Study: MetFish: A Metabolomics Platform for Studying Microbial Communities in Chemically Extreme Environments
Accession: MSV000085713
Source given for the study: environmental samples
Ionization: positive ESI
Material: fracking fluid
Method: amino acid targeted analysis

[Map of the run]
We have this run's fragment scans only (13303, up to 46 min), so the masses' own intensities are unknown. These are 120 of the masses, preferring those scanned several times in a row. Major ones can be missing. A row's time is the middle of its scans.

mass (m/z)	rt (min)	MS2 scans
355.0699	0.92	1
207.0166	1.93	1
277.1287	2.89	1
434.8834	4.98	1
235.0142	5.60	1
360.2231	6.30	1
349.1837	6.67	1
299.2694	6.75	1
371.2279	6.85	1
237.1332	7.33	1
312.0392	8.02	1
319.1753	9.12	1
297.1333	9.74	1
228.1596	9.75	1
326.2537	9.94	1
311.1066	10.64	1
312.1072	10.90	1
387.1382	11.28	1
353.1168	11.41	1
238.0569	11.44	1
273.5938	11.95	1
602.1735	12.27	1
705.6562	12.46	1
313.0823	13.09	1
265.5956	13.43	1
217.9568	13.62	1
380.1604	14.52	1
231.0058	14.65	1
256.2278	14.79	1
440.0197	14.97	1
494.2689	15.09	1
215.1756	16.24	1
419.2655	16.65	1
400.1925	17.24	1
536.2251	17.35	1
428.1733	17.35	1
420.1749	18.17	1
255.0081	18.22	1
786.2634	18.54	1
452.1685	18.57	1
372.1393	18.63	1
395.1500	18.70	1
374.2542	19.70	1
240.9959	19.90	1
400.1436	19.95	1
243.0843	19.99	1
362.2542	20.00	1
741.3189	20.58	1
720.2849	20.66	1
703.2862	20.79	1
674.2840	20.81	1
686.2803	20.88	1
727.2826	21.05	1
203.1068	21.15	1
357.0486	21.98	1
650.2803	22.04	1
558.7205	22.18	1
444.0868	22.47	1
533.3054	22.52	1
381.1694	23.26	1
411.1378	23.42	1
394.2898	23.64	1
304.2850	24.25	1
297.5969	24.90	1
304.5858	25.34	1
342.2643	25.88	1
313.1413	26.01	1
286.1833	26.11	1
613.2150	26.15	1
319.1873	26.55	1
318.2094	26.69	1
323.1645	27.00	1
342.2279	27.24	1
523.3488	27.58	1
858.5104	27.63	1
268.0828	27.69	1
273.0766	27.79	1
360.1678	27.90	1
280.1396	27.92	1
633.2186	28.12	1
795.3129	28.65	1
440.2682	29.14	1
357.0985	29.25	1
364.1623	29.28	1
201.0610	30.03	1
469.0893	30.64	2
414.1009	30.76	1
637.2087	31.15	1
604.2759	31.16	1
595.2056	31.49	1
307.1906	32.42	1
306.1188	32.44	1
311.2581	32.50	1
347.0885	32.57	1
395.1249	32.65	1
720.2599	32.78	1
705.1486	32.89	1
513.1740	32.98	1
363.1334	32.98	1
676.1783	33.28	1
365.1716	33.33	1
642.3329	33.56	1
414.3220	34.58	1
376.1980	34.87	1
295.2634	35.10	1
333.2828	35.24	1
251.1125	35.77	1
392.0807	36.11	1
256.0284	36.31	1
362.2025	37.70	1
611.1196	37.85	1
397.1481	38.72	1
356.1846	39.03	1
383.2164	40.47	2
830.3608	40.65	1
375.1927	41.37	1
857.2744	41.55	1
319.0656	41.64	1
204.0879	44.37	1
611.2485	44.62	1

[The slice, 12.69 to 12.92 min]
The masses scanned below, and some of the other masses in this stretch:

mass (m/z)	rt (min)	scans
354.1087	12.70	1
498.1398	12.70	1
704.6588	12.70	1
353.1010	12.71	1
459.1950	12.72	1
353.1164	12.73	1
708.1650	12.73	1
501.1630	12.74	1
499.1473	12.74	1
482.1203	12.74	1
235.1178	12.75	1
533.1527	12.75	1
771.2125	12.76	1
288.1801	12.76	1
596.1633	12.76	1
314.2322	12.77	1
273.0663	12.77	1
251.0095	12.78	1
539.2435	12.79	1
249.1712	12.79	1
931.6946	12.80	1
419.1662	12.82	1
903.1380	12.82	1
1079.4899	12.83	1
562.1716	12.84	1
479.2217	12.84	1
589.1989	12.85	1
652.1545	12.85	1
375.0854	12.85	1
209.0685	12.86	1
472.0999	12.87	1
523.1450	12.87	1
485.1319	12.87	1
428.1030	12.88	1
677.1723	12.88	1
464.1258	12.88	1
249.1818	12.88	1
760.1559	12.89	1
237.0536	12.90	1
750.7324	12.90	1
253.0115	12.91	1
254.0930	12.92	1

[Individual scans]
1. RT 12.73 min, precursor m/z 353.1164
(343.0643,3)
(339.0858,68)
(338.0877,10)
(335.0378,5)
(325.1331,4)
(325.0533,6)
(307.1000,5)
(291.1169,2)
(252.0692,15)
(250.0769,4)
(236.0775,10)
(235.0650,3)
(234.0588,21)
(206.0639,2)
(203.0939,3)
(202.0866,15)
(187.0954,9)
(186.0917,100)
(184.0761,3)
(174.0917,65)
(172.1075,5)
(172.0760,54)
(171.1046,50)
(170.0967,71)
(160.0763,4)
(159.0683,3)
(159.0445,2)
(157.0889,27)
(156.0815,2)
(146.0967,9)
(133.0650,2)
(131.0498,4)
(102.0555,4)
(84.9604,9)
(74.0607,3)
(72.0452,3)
Probably not a sample metabolite as such: calcium adduct ion, CaC12H26N2O5Cl+.

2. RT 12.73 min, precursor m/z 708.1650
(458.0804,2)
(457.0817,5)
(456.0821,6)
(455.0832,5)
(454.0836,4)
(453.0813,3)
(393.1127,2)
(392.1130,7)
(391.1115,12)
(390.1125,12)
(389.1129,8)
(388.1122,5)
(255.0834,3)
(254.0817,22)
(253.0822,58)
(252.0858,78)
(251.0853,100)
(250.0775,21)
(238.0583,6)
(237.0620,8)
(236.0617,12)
Candidate ion formulas, none certain: C37H30N3O10S+, score 0.09. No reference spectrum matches.

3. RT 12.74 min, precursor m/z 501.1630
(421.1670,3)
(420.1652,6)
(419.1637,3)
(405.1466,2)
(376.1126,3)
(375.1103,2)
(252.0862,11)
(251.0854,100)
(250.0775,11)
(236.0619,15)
Likely Dansylamide, CN(C)c1cccc2c(S(N)(=O)=O)cccc12 (C12H14N2O2S, [2M+H]+). This ion alone may not settle the call.
Peak formulas, by exact mass: 251.0854 C12H15N2O2S+; 250.0775 C12H14N2O2S+•; 236.0619 C11H12N2O2S+•

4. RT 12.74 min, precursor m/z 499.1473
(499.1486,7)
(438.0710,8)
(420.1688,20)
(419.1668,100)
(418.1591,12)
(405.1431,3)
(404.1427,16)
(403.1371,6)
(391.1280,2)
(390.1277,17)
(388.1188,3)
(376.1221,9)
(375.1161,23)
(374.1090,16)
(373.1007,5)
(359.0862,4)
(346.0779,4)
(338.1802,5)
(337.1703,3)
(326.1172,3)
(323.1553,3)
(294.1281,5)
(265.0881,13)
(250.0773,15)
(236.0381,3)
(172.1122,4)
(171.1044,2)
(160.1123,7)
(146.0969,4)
Best ion formula, uncertain: C24H27N4O4S2+. This ion alone may not settle the call.
Peak formulas, by exact mass: 499.1486 C24H27N4O4S2+ precursor; 419.1668 C24H25N3O2S+•; 418.1591 C24H24N3O2S+ (loss of H3NO2S); 390.1277 C22H20N3O2S+; 373.1007 C14H21N4O4S2+; 265.0881 C17H13O3+; 250.0773 C12H14N2O2S+•; 160.1123 C11H14N+

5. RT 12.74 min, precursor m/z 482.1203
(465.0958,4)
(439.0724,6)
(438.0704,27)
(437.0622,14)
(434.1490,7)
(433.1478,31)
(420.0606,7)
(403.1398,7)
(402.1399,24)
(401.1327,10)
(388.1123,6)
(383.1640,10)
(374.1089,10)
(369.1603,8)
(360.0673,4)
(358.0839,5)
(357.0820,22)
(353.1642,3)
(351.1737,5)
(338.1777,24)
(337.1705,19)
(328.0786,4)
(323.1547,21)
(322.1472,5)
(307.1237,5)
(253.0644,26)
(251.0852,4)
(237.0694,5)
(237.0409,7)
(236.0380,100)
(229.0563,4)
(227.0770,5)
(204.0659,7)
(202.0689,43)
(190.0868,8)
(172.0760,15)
C24H24N3O4S2+; most likely C24H23N3O4S2 as [M+H]+. No structure assigned.
Peak formulas, by exact mass: 433.1478 C24H23N3O3S+•; 401.1327 C24H21N2O2S+ (loss of H3NO2S); 388.1123 C22H18N3O2S+ (loss of C2H6O2S); 369.1603 C24H21N2O2+; 357.0820 C14H19N3O4S2+•; 323.1547 C23H19N2+; 307.1237 C22H15N2+; 237.0694 C11H13N2O2S+; 204.0659 C11H10NO3+; 202.0689 C12H12NS+; 190.0868 C11H12NO2+; 172.0760 C11H10NO+

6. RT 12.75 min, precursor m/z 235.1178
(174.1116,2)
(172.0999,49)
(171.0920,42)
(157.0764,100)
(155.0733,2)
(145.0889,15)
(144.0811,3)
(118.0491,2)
Small ions: 157.0764 C10H9N2+. Formula: undetermined. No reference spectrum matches.

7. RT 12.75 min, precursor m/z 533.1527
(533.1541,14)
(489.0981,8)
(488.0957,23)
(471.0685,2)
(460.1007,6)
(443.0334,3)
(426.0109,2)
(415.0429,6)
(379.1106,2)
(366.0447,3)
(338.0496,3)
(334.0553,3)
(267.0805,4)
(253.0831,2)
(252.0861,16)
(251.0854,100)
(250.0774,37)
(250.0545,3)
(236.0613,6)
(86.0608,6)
Neutral losses: C2H7N to 488.0957. Small ions: 86.0608 C4H8NO+. Formula: undetermined. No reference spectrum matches.

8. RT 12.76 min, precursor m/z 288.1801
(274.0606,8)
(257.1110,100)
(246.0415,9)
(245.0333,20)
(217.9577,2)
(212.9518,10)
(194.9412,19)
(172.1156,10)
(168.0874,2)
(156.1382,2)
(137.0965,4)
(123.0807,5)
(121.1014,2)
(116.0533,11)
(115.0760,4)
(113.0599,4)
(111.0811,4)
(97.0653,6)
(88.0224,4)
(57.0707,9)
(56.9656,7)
Small ions: 97.0653 C6H9O+, 57.0707 C4H9+. Formula: undetermined. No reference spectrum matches.

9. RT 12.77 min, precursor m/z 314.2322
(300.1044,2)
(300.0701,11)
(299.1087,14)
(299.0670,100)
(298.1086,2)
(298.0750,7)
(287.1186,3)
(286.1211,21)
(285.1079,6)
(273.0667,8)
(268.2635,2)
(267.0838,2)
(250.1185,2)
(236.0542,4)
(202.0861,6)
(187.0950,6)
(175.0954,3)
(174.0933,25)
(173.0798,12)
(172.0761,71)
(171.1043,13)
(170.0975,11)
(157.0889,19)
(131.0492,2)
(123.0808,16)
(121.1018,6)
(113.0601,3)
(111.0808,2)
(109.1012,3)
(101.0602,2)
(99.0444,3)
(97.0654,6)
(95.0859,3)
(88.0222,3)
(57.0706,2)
Small ions: 121.1018 C9H13+, 97.0654 C6H9O+. Formula: undetermined. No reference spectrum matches.

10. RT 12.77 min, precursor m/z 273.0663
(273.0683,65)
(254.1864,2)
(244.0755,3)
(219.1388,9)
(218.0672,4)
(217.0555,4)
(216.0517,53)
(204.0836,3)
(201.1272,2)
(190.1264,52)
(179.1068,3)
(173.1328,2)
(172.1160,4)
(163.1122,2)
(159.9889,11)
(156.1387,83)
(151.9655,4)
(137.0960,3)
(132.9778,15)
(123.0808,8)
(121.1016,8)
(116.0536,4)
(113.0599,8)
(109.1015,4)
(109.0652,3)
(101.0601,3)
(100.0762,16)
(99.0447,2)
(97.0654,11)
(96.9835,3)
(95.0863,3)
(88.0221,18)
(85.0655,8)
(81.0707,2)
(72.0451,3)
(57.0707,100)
Appears at about the same time as scan 3, and the two masses fit one molecule, C12H14N2O2S, as [2M+H]+ there and [M+Na]+ here. Going by this scan only: Small ions: 100.0762 C5H10NO+, 85.0655 C5H9O+, 57.0707 C4H9+. Formula: undetermined. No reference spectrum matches.

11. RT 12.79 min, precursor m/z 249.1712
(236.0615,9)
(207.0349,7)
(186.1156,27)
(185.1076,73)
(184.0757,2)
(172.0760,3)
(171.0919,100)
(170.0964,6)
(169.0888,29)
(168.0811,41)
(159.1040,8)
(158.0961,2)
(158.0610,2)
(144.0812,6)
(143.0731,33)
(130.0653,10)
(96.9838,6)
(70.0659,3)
Candidate ion formulas, none certain: C13H21N4O+, score 0.64. The first would be C13H20N4O as [M+H]+. Assuming C13H21N4O+: fragment formulas: 185.1076 C12H13N2+, 144.0812 C10H10N+, 130.0653 C9H8N+. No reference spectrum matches.

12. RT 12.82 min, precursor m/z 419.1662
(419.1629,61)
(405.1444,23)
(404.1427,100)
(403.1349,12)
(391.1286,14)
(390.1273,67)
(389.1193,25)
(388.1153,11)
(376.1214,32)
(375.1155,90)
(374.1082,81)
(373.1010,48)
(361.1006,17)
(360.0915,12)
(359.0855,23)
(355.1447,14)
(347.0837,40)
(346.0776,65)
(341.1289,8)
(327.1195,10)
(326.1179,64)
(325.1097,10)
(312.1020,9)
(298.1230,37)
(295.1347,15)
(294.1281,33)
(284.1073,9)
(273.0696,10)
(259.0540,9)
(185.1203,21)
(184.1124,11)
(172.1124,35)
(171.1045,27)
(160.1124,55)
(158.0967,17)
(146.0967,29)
Small ions: 172.1124 C12H14N+, 160.1124 C11H14N+, 158.0967 C11H12N+, 146.0967 C10H12N+. Formula: undetermined. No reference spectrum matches.

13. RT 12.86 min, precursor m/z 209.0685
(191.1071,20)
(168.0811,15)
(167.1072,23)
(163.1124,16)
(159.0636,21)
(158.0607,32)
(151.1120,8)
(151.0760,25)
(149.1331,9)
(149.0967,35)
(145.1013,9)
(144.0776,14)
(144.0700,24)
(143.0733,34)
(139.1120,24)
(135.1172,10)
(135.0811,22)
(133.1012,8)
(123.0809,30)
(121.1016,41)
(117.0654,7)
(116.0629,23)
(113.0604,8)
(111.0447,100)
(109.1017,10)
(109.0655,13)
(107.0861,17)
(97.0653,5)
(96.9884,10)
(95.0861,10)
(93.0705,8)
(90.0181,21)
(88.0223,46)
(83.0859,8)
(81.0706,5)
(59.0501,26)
Small ions: 135.0811 C9H11O+, 113.0604 C6H9O2+, 93.0705 C7H9+, 59.0501 C3H7O+. Formula: undetermined. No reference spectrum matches.

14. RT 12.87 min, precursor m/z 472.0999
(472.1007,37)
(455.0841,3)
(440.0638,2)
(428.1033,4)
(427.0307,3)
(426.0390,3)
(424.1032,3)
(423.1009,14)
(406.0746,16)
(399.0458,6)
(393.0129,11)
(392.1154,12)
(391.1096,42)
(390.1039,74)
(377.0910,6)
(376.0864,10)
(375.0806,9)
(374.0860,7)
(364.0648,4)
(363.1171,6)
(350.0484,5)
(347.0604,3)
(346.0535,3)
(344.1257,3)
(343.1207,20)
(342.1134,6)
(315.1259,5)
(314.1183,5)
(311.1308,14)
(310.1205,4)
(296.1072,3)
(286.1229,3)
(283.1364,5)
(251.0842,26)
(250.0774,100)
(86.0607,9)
Likely metal adduct ion.

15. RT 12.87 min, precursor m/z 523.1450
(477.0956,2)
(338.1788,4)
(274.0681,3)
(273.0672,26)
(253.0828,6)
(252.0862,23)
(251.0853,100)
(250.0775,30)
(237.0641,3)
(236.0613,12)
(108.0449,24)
[2M+Na]+ of C12H14N2O2S; best candidate, uncertain: Dansylamide, CN(C)c1cccc2c(S(N)(=O)=O)cccc12. This ion alone may not settle the call.
Peak formulas, by exact mass: 253.0828 C10H18N2NaS2+; 108.0449 C6H6NO+

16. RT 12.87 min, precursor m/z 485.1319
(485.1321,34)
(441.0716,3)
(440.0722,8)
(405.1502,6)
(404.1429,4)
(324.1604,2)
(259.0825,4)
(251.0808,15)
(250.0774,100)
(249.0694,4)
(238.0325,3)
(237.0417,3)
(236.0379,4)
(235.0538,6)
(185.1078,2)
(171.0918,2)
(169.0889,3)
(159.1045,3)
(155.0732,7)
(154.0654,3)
C23H25N4O4S2+; most likely C23H24N4O4S2 as [M+H]+. No structure assigned. Class: Naphthalenes.
Peak formulas, by exact mass: 485.1321 C23H25N4O4S2+ precursor; 250.0774 C12H14N2O2S+•; 249.0694 C12H13N2O2S+; 235.0538 C11H11N2O2S+

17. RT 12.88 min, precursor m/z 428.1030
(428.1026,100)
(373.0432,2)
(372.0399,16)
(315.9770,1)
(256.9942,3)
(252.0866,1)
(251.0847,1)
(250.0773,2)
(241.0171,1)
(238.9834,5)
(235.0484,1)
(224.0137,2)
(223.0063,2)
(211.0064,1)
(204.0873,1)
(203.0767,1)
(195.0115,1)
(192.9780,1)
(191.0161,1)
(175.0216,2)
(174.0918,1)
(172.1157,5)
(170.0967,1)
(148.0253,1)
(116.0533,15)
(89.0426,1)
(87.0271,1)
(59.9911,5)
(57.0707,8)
Small ions: 57.0707 C4H9+. Candidate ion formulas, none certain: C18H22NO9S+, score 0.09. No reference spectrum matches.

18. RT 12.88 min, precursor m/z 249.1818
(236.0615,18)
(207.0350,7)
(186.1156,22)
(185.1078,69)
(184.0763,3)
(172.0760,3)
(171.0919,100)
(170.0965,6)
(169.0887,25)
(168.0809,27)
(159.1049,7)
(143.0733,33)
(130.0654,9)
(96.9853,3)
Formula: undetermined. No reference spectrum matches.

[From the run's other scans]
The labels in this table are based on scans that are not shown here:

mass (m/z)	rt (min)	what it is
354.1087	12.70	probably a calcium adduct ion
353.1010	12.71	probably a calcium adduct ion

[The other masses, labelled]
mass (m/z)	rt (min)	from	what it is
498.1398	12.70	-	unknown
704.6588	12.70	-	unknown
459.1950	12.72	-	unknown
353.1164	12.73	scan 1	probably a calcium adduct ion
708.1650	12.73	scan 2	unknown
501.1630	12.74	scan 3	likely Dansylamide, C12H14N2O2S [2M+H]+
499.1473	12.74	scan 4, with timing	probably [M+NH4]+ of the molecule that gives 482.1203 (C24H23N3O4S2)
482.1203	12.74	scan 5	probably C24H23N3O4S2 [M+H]+
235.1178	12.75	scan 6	unknown
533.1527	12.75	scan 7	unknown
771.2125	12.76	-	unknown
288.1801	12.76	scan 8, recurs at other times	unknown (perhaps background, or a peak's tail)
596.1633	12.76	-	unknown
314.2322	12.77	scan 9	unknown
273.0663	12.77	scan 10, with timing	probably [M+Na]+ of the molecule that gives 501.1630 (likely Dansylamide)
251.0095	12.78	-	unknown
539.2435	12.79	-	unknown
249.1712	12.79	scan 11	unknown
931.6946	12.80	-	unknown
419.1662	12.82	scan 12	unknown
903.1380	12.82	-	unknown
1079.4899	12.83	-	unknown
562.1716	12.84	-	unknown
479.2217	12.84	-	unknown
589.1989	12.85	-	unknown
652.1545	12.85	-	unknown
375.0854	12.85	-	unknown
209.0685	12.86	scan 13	unknown
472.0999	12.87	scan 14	probably a metal adduct ion
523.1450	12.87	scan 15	tentatively Dansylamide, C12H14N2O2S [2M+Na]+
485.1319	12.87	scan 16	probably C23H24N4O4S2 [M+H]+
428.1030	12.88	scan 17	unknown
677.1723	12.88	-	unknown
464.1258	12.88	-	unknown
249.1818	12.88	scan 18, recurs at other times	unknown (perhaps background, or a peak's tail)
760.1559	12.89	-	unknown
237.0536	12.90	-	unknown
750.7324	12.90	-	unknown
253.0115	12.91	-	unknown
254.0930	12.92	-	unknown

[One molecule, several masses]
- At 12.74 min, 2 masses probably come from one molecule, likely Dansylamide (C12H14N2O2S): 501.1630 [2M+H]+ and 273.0663 [M+Na]+.
- At 12.74 min, 2 masses probably come from one molecule, C24H23N3O4S2: 482.1203 [M+H]+ and 499.1473 [M+NH4]+.